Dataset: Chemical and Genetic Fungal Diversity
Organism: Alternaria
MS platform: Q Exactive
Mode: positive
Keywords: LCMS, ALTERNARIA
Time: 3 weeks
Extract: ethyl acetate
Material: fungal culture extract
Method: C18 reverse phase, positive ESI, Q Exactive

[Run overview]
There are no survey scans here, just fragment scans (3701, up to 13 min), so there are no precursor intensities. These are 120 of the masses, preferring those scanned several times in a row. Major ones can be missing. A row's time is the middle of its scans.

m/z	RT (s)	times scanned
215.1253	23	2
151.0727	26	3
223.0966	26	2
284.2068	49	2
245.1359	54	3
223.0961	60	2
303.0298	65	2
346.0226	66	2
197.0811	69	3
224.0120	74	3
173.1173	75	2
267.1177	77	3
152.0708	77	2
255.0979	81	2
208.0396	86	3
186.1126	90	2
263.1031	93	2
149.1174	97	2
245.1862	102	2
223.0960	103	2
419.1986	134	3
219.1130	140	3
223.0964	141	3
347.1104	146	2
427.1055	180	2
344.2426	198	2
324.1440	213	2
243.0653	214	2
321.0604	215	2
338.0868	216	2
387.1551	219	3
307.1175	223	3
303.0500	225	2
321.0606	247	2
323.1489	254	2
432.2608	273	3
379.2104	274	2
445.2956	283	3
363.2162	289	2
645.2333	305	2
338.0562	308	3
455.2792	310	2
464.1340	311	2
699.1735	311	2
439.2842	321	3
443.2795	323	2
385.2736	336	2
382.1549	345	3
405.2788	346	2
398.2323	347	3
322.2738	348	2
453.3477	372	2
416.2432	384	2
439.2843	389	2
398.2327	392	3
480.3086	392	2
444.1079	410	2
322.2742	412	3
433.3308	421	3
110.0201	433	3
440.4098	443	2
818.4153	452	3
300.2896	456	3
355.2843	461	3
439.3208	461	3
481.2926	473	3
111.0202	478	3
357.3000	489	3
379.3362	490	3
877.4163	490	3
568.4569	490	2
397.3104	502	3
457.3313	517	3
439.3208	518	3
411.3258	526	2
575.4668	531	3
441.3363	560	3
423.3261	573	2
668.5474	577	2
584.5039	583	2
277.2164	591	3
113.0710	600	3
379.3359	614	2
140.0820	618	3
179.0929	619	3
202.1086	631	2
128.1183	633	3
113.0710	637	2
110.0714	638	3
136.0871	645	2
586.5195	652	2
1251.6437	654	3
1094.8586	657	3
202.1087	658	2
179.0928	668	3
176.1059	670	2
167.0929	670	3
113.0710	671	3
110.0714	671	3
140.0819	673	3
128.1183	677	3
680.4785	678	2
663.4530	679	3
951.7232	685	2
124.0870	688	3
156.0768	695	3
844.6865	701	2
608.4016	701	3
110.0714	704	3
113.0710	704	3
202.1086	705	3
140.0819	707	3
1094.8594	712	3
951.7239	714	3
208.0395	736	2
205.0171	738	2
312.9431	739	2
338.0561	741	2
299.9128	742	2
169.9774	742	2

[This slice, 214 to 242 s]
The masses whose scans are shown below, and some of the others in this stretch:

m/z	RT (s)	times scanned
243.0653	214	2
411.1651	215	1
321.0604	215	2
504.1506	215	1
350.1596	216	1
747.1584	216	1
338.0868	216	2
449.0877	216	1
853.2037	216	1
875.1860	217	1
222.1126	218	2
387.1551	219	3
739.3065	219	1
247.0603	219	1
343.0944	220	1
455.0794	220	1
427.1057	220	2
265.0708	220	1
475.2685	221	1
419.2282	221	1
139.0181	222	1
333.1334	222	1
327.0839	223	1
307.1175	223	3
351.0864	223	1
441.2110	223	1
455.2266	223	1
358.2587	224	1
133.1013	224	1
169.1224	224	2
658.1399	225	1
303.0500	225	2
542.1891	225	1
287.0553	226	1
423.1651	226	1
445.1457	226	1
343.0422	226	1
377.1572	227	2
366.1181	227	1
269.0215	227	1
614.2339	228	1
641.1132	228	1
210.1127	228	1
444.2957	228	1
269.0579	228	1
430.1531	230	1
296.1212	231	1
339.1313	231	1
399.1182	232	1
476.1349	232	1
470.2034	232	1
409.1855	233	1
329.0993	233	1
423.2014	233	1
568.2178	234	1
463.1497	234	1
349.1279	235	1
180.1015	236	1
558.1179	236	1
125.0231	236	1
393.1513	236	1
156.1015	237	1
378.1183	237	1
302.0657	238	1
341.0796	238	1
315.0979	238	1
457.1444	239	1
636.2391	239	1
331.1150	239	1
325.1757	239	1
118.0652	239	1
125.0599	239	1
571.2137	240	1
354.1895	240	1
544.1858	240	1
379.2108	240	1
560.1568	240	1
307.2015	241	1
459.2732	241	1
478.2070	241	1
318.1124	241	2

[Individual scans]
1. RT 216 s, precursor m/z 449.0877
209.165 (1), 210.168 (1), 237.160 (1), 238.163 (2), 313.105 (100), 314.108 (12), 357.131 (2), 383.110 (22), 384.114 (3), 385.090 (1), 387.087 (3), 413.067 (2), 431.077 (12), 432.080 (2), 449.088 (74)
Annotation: Tentatively Cyclosulfoxicurvularin, CC1CCCC2C(C(=O)c3c(O)cc(O)cc3CC(=O)O1)C(O)(C(=O)O)C[S+]2[O-] (C19H22O9S, [M+Na]+).
Candidates for C19H22O9S [M+Na]+, with the chance of each: Cyclosulfoxicurvularin, CC1CCCC2C(C(=O)c3c(O)cc(O)cc3CC(=O)O1)C(O)(C(=O)O)C[S+]2[O-] 0.67; CC1CCCC(S(=O)CC(=O)C(=O)O)CC(=O)c2c(O)cc(O)cc2CC(=O)O1 (in silico) 0.03; other 0.30
Peak formulas, by exact mass: 313.105 C16H18NaO5+; 383.110 C19H20NaO7+ (H2O2S lost); 431.077 C19H20NaO8S+ (H2O lost); 449.088 precursor

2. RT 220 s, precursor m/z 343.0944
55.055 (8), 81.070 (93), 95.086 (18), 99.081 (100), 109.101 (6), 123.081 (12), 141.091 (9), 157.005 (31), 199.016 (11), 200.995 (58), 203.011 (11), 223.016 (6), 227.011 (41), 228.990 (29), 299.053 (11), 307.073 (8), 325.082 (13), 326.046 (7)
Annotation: C16H20ClO6+; most likely C16H19ClO6 as [M+H]+. No structure assigned.
Peak formulas, by exact mass: 55.055 C4H7+; 81.070 C6H9+; 95.086 C7H11+; 99.081 C6H11O+; 109.101 C8H13+; 123.081 C8H11O+; 141.091 C8H13O2+; 157.005 C7H6ClO2+; 199.016 C9H8ClO3+; 200.995 C8H6ClO4+; 203.011 C8H8ClO4+; 223.016 C11H8ClO3+; 227.011 C10H8ClO4+; 228.990 C9H6ClO5+; 307.073 C16H16ClO4+ (2 H2O lost)

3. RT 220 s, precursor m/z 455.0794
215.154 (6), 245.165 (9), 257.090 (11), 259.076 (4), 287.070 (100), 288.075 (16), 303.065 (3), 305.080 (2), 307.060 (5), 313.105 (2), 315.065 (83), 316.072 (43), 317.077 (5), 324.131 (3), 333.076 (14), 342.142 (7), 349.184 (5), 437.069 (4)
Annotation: Ranked ion formulas (unconfirmed): C15H23N2O10S2+ 0.11. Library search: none.

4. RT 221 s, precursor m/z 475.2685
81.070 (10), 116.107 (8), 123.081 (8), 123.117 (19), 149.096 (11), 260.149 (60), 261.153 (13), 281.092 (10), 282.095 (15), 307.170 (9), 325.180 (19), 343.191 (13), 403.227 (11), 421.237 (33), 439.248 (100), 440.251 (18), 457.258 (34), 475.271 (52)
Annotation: Ion formula probably C27H39O7+.
Peak formulas, by exact mass: 81.070 C6H9+; 123.081 C8H11O+; 123.117 C9H15+; 149.096 C10H13O+; 325.180 C21H25O3+; 343.191 C21H27O4+; 403.227 C27H31O3+; 421.237 C27H33O4+ (3 H2O lost); 439.248 C27H35O5+ (2 H2O lost); 457.258 C27H37O6+ (H2O lost); 475.271 precursor

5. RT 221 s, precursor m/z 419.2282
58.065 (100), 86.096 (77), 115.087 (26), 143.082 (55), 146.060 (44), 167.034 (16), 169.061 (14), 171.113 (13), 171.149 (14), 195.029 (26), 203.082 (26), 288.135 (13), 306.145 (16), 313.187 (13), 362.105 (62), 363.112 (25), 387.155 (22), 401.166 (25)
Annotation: C21H31N4O5+; most likely C21H30N4O5 as [M+H]+. No structure assigned. Class: Carboxylic acids and derivatives.
Peak formulas, by exact mass: 58.065 C3H8N+; 86.096 C5H12N+; 115.087 C5H11N2O+; 143.082 C6H11N2O2+; 146.060 C9H8NO+; 167.034 C8H7O4+; 169.061 C7H9N2O3+; 171.113 C8H15N2O2+; 171.149 C9H19N2O+; 195.029 C9H7O5+; 203.082 C11H11N2O2+; 288.135 C15H18N3O3+; 306.145 C15H20N3O4+; 313.187 C14H25N4O4+

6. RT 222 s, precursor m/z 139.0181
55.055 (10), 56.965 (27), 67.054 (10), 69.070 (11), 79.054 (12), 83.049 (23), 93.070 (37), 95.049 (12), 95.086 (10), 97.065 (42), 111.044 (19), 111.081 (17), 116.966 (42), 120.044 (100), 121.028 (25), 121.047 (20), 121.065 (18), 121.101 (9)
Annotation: Low-mass fragments fit 55.055 C4H7+. Formula: undetermined. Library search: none.

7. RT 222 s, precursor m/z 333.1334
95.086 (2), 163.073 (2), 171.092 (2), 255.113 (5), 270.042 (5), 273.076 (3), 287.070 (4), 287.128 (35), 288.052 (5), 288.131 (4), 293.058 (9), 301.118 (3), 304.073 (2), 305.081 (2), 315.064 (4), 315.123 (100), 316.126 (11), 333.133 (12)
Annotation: Ion formula probably C18H21O6+. This ion alone may not settle the call.
Peak formulas, by exact mass: 287.128 C17H19O4+ (CH2O2 lost); 315.123 C18H19O5+ (H2O lost); 333.133 precursor

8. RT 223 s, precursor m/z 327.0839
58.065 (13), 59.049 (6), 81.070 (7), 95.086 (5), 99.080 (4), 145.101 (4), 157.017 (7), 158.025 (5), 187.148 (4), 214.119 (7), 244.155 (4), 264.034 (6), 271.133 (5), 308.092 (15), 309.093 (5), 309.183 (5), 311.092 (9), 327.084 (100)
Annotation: Low-mass fragments fit 145.101 C11H13+, 99.080 C6H11O+, 95.086 C7H11+, 81.070 C6H9+, 59.049 C3H7O+, 58.065 C3H8N+. Formula: undetermined. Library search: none.

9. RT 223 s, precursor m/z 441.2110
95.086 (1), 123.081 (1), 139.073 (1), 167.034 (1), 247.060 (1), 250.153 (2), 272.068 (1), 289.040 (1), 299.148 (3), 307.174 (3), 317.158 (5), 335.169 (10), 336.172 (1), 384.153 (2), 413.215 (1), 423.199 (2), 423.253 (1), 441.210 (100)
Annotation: Comes out with scan 5, and the two masses fit one molecule, C21H30N4O5, as [M+H]+ there and [M+Na]+ here. That would make the ion C21H30N4NaO5+.
Peak formulas, by exact mass: 95.086 C7H11+; 123.081 C8H11O+; 139.073 C6H12NaO2+; 167.034 C8H7O4+; 247.060 C13H11O5+; 250.153 C11H21N3NaO2+; 299.148 C14H20N4NaO2+; 307.174 C13H24N4NaO3+; 317.158 C14H22N4NaO3+; 335.169 C14H24N4NaO4+; 384.153 C18H23N3NaO5+ (C3H7N lost); 413.215 C20H30N4NaO4+ (CO lost); 423.199 C21H28N4NaO4+ (H2O lost); 441.210 precursor

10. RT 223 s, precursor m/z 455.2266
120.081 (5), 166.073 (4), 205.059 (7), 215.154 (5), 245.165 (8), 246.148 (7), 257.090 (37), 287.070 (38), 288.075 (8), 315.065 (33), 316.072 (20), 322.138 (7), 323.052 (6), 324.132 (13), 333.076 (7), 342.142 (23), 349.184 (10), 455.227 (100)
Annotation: Low-mass fragments fit 166.073 C6H8N5O+, 120.081 C8H10N+. Formula: undetermined. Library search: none.

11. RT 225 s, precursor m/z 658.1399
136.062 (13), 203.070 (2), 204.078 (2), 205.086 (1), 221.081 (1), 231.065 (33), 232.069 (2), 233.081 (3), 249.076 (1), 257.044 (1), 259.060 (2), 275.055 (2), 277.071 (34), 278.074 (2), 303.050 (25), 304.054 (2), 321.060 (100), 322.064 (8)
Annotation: Ion formula probably C30H28NO16+. This ion alone may not settle the call.
Peak formulas, by exact mass: 231.065 C13H11O4+; 277.071 C14H13O6+; 303.050 C15H11O7+; 321.060 C15H13O8+

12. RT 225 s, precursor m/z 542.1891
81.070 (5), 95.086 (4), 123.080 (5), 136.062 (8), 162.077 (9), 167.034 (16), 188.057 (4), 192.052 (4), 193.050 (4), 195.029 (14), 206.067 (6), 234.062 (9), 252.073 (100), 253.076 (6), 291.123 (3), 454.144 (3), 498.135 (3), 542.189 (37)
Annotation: Low-mass fragments fit 162.077 C7H8N5+, 136.062 C5H6N5+, 123.080 C8H11O+. Formula: undetermined. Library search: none.

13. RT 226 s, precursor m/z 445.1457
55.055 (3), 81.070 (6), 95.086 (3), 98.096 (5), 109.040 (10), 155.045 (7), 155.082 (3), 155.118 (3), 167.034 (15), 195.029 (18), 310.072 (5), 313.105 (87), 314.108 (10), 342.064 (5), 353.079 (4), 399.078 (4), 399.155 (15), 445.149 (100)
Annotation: Mass differences fit C5H8O4 to 313.105. Low-mass fragments fit 155.045 C6H7N2O3+, 109.040 C5H5N2O+, 98.096 C6H12N+, 81.070 C6H9+. Formula: undetermined. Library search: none.

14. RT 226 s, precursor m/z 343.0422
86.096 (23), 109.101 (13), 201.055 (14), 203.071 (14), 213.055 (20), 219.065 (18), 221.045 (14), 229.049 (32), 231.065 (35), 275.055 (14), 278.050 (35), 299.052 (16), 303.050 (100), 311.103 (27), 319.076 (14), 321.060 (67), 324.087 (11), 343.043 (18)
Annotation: Mass differences fit CO2 to 299.052. Low-mass fragments fit 109.101 C8H13+, 86.096 C5H12N+. Formula: undetermined. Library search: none.

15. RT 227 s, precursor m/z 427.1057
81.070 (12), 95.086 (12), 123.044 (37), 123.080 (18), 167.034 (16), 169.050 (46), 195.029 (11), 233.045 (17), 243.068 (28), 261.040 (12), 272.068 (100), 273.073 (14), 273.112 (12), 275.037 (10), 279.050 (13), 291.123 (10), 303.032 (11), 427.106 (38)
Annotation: Appears at about the same time as scan 1, and together they fit one molecule, C19H22O9S, as [M+Na]+ there and [M+H]+ here. So this ion is probably C19H23O9S+.
Candidates for C19H22O9S [M+H]+, with the chance of each: Cyclosulfoxicurvularin, CC1CCCC2C(C(=O)c3c(O)cc(O)cc3CC(=O)O1)C(O)(C(=O)O)C[S+]2[O-] 0.11; other 0.89
Peak formulas, by exact mass: 81.070 C6H9+; 95.086 C7H11+; 123.044 C7H7O2+; 123.080 C8H11O+; 167.034 C8H7O4+; 169.050 C8H9O4+; 195.029 C9H7O5+; 233.045 C12H9O5+; 261.040 C13H9O6+; 272.068 C15H12O5+•; 273.112 C16H17O4+; 275.037 C14H11O4S+; 279.050 C13H11O7+; 291.123 C16H19O5+; 427.106 precursor

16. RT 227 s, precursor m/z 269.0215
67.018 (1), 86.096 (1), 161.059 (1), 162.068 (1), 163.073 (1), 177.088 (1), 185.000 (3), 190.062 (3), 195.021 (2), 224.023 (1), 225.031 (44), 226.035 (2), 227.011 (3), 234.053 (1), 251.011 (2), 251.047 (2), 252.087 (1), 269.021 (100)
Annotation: Reads as metal adduct ion.

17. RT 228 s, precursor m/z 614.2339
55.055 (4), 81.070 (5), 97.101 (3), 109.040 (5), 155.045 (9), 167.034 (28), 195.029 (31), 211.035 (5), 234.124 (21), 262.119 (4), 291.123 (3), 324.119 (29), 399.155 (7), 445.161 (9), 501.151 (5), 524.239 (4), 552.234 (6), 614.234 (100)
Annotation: Low-mass fragments fit 155.045 C6H7N2O3+, 109.040 C5H5N2O+, 97.101 C7H13+, 81.070 C6H9+, 55.055 C4H7+. Ranked ion formulas (unconfirmed): C30H36N3O11+ 0.13. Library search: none.

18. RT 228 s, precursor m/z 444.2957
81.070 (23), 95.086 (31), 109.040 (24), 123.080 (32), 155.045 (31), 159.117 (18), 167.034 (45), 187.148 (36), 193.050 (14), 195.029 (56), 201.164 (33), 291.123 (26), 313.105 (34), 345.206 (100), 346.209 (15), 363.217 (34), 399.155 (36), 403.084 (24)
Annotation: Ion formula probably C23H42NO7+.
Peak formulas, by exact mass: 81.070 C6H9+; 95.086 C7H11+; 123.080 C8H11O+; 159.117 C12H15+; 167.034 C8H7O4+; 187.148 C14H19+; 193.050 C10H9O4+; 195.029 C9H7O5+; 201.164 C15H21+; 345.206 C21H29O4+; 363.217 C21H31O5+

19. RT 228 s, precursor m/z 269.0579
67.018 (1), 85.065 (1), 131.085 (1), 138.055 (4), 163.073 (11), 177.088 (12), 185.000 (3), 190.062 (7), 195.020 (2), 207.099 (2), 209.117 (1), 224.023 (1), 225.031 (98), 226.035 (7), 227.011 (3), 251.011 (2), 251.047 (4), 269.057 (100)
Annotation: Ion formula probably C13H14ClO4+.
Candidates for C13H13ClO4 [M+H]+, with the chance of each: Cc1cc(O)c2c(=O)cc(CC(C)O)oc2c1Cl 0.18; Cc1cc(O)c(Cl)c2oc(CC(C)O)cc(=O)c12 (in silico) 0.04; Cc1c(Cl)c(O)cc2oc(CC(C)O)cc(=O)c12 (in silico) 0.03; other 0.75
Peak formulas, by exact mass: 225.031 C11H10ClO3+ (C2H4O lost); 251.047 C13H12ClO3+ (H2O lost); 269.057 precursor

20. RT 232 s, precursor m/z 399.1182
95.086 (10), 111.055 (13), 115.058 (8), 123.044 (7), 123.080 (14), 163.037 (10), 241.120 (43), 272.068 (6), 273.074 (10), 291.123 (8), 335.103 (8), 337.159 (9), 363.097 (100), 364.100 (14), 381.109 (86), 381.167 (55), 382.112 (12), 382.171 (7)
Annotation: Ion formula probably C20H19N2O7+.
Peak formulas, by exact mass: 95.086 C7H11+; 111.055 C5H7N2O+; 123.044 C7H7O2+; 123.080 C8H11O+; 335.103 C19H15N2O4+ (CH2O2 + H2O lost); 363.097 C20H15N2O5+ (2 H2O lost); 381.109 C20H17N2O6+ (H2O lost)

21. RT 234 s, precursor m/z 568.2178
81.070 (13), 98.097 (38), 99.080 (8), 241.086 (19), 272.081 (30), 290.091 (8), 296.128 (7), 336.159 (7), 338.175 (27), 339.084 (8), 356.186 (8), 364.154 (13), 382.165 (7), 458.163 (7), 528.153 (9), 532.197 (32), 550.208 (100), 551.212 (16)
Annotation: Ion formula probably C30H34NO10+.
Peak formulas, by exact mass: 81.070 C6H9+; 98.097 C6H12N+; 99.080 C6H11O+; 241.086 C15H13O3+; 296.128 C18H18NO3+; 338.175 C21H24NO3+; 356.186 C21H26NO4+; 364.154 C22H22NO4+; 382.165 C22H24NO5+; 532.197 C30H30NO8+ (2 H2O lost); 550.208 C30H32NO9+ (H2O lost)

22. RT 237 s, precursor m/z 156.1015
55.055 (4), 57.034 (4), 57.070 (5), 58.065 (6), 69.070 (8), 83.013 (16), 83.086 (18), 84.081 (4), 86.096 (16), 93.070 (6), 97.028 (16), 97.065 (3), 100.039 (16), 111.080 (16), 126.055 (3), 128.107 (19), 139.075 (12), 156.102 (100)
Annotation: Composition C8H14NO2+; not identified further.
Peak formulas, by exact mass: 55.055 C4H7+; 57.034 C3H5O+ (C5H9NO lost); 57.070 C4H9+ (C4H5NO2 lost); 58.065 C3H8N+ (C5H6O2 lost); 69.070 C5H9+ (C3H5NO2 lost); 83.013 C4H3O2+ (C4H11N lost); 83.086 C6H11+ (C2H3NO2 lost); 84.081 C5H10N+ (C3H4O2 lost); 86.096 C5H12N+ (C3H2O2 lost); 93.070 C7H9+ (CH5NO2 lost); 97.028 C5H5O2+ (C3H9N lost); 97.065 C6H9O+ (C2H5NO lost); 100.039 C4H6NO2+ (C4H8 lost); 111.080 C7H11O+ (CH3NO lost); 126.055 C6H8NO2+ (C2H6 lost); 128.107 C7H14NO+ (CO lost); 139.075 C8H11O2+ (NH3 lost); 156.102 precursor

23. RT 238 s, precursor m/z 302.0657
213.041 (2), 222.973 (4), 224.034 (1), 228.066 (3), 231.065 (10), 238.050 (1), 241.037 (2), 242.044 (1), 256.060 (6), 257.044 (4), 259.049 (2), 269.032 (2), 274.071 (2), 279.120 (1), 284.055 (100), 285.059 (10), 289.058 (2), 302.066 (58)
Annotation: C15H12NO6+; most likely C15H11NO6 as [M+H]+. No structure assigned.
Peak formulas, by exact mass: 231.065 C13H11O4+ (C2HNO2 lost); 256.060 C14H10NO4+ (CH2O2 lost); 257.044 C14H9O5+ (CH3NO lost); 284.055 C15H10NO5+ (H2O lost); 302.066 precursor

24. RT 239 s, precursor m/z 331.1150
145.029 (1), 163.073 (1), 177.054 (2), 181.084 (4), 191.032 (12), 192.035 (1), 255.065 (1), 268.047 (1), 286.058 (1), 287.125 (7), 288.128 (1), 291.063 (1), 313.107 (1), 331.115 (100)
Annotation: [M+Na]+ of C16H20O6; a weak lead is 11-Hydroxycurvularin, CC1CCCC(O)CC(=O)c2c(O)cc(O)cc2CC(=O)O1 or something close to it.
Candidates for C16H20O6 [M+Na]+, with the chance of each: 11-Hydroxycurvularin, CC1CCCC(O)CC(=O)c2c(O)cc(O)cc2CC(=O)O1 0.42; Sumalactone D, CC(O)C1CCCCC(=O)c2c(O)cc(O)cc2CC(=O)O1 0.03; other 0.55
Peak formulas, by exact mass: 145.029 C9H5O2+; 163.073 C8H12NaO2+; 177.054 C10H9O3+; 181.084 C8H14NaO3+; 191.032 C8H8NaO4+; 287.125 C15H20NaO4+ (CO2 lost); 331.115 precursor

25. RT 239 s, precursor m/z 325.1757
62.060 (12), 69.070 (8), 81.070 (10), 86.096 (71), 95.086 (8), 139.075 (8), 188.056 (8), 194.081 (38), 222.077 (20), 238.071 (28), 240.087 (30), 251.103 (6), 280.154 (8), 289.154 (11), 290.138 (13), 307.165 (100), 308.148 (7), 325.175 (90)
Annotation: Ion formula probably C16H25N2O5+.
Peak formulas, by exact mass: 62.060 C2H8NO+; 69.070 C5H9+; 81.070 C6H9+; 86.096 C5H12N+; 95.086 C7H11+; 139.075 C8H11O2+; 188.056 C7H10NO5+; 194.081 C10H12NO3+; 222.077 C11H12NO4+; 238.071 C11H12NO5+ (C5H13N lost); 240.087 C11H14NO5+ (C5H11N lost); 251.103 C12H15N2O4+ (C4H10O lost); 280.154 C15H22NO4+ (CH3NO lost); 289.154 C16H21N2O3+ (2 H2O lost); 307.165 C16H23N2O4+ (H2O lost); 325.175 precursor

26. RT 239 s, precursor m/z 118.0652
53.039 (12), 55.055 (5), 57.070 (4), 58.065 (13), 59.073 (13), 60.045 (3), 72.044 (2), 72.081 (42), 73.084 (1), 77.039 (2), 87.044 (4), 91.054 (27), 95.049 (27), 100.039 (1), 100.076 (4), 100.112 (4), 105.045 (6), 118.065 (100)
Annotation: Ion formula probably C8H8N+.

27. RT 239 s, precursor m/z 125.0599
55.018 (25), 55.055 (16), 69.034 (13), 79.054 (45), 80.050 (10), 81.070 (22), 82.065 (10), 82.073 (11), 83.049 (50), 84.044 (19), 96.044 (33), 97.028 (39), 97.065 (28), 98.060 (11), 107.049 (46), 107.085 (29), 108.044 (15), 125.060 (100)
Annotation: C7H9O2+; most likely C7H8O2 as [M+H]+. No structure assigned.
Peak formulas, by exact mass: 55.018 C3H3O+ (C4H6O lost); 55.055 C4H7+ (C3H2O2 lost); 69.034 C4H5O+ (C3H4O lost); 79.054 C6H7+ (CH2O2 lost); 81.070 C6H9+ (CO2 lost); 83.049 C5H7O+ (C2H2O lost); 97.028 C5H5O2+ (C2H4 lost); 97.065 C6H9O+ (CO lost); 107.049 C7H7O+ (H2O lost); 125.060 precursor

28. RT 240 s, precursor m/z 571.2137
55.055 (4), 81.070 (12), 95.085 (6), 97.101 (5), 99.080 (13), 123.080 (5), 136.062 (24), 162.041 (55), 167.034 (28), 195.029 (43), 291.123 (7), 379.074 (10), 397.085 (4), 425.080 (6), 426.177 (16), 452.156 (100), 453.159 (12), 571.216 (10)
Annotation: Ion formula probably C28H36NaO11+. This ion alone may not settle the call.

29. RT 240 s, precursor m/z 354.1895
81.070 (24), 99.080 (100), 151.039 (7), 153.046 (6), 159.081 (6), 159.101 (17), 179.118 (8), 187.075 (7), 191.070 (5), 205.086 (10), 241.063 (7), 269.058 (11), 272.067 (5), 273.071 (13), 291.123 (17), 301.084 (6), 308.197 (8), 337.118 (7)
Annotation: Low-mass fragments fit 159.101 C8H15O3+, 99.080 C6H11O+, 81.070 C6H9+. Formula: undetermined. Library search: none.

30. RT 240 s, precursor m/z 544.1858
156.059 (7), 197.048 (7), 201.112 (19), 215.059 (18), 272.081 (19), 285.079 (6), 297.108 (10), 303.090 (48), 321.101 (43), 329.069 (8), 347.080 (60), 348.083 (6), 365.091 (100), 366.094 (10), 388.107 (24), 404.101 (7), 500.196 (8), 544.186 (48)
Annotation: Formula: undetermined. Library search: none.

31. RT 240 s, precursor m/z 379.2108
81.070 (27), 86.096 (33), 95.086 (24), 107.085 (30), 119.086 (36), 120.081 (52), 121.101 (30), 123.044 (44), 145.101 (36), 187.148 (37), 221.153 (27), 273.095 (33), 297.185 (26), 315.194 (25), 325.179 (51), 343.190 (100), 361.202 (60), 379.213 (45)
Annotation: Mass differences fit 2 H2O to 343.190, 3 H2O to 325.179, CH2O2 + H2O to 315.194. Low-mass fragments fit 145.101 C11H13+, 123.044 C7H7O2+, 120.081 C8H10N+, 119.086 C9H11+, 107.085 C8H11+, 95.086 C7H11+, 86.096 C5H12N+, 81.070 C6H9+. Formula: undetermined. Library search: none.

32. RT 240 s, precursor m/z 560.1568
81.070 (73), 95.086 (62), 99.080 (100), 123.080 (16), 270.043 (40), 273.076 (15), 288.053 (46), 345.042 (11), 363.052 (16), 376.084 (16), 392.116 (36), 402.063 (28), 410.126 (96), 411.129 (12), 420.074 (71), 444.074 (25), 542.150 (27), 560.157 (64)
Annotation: Low-mass fragments fit 123.080 C8H11O+, 99.080 C6H11O+, 95.086 C7H11+, 81.070 C6H9+. Formula: undetermined. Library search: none.

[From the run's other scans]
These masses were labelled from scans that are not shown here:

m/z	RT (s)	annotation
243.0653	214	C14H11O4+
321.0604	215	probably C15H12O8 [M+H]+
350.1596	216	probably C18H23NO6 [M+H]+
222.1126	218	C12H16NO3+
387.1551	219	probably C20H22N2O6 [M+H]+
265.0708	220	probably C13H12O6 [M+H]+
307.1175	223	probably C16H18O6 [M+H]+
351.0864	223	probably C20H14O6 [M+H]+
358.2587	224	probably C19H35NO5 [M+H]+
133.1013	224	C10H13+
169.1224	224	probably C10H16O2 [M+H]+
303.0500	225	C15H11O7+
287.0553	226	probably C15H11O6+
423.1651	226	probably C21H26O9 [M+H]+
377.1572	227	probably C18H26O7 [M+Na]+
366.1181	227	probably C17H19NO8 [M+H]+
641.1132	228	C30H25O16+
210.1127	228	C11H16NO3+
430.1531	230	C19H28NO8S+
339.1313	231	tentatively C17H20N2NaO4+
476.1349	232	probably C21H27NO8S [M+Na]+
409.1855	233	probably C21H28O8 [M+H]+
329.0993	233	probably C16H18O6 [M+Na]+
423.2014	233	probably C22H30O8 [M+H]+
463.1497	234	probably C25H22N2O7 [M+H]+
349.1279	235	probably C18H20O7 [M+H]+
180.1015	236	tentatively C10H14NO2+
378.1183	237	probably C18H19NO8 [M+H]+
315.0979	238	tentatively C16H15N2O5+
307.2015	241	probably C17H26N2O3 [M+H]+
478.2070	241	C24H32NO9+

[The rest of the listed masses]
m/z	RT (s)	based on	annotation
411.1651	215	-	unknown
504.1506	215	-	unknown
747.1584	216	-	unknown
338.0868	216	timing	probably [M+NH4]+ of the molecule that gives 321.0604 (C15H12O8)
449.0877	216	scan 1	tentatively Cyclosulfoxicurvularin, C19H22O9S [M+Na]+
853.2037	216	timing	probably [2M+H]+ of the molecule that gives 449.0877 (tentatively Cyclosulfoxicurvularin)
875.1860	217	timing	probably [2M+Na]+ of the molecule that gives 449.0877 (tentatively Cyclosulfoxicurvularin)
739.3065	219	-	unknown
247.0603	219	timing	probably [M+H-H2O]+ of the molecule that gives 265.0708 (C13H12O6)
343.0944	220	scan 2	probably C16H19ClO6 [M+H]+
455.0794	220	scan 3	unknown
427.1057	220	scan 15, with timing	probably [M+H]+ of the molecule that gives 449.0877 (tentatively Cyclosulfoxicurvularin)
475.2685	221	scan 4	tentatively C27H39O7+
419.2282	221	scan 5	probably C21H30N4O5 [M+H]+
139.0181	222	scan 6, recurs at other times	unknown (perhaps background, or a peak's tail)
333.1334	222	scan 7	tentatively C18H21O6+
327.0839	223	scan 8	unknown
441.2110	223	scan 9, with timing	probably [M+Na]+ of the molecule that gives 419.2282 (C21H30N4O5)
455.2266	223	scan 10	unknown
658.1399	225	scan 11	tentatively C30H28NO16+
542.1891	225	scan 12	unknown
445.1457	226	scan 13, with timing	probably [M+Na]+ of the molecule that gives 423.1651 (C21H26O9)
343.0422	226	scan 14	unknown
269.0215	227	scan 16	probably a metal adduct ion
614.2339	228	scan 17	unknown
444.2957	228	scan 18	tentatively C23H42NO7+
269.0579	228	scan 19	tentatively C13H14ClO4+
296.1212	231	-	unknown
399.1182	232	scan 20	tentatively C20H19N2O7+
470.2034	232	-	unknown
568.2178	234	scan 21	tentatively C30H34NO10+
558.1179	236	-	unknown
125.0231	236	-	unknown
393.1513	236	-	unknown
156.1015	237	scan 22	C8H14NO2+
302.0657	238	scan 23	probably C15H11NO6 [M+H]+
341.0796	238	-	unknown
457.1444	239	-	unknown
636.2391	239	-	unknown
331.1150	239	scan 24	tentatively 11-Hydroxycurvularin or an isomer, C16H20O6 [M+Na]+
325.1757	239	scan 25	tentatively C16H25N2O5+
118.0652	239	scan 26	tentatively C8H8N+
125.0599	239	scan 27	probably C7H8O2 [M+H]+
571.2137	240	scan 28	tentatively C28H36NaO11+
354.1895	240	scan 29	unknown
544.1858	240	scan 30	unknown
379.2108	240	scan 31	unknown
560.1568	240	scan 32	unknown
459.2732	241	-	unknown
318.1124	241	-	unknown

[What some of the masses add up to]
- At 215 s, 2 masses probably come from one molecule, C15H12O8: 321.0604 [M+H]+ and 338.0868 [M+NH4]+.
- At 216 s, 4 masses probably come from one molecule, tentatively Cyclosulfoxicurvularin (C19H22O9S): 449.0877 [M+Na]+, 427.1057 [M+H]+, 853.2037 [2M+H]+ and 875.1860 [2M+Na]+.
- At 220 s, 2 masses probably come from one molecule, C13H12O6: 265.0708 [M+H]+ and 247.0603 [M+H-H2O]+.
- At 221 s, 2 masses probably come from one molecule, C21H30N4O5: 419.2282 [M+H]+ and 441.2110 [M+Na]+.
- At 226 s, 2 masses probably come from one molecule, C21H26O9: 423.1651 [M+H]+ and 445.1457 [M+Na]+.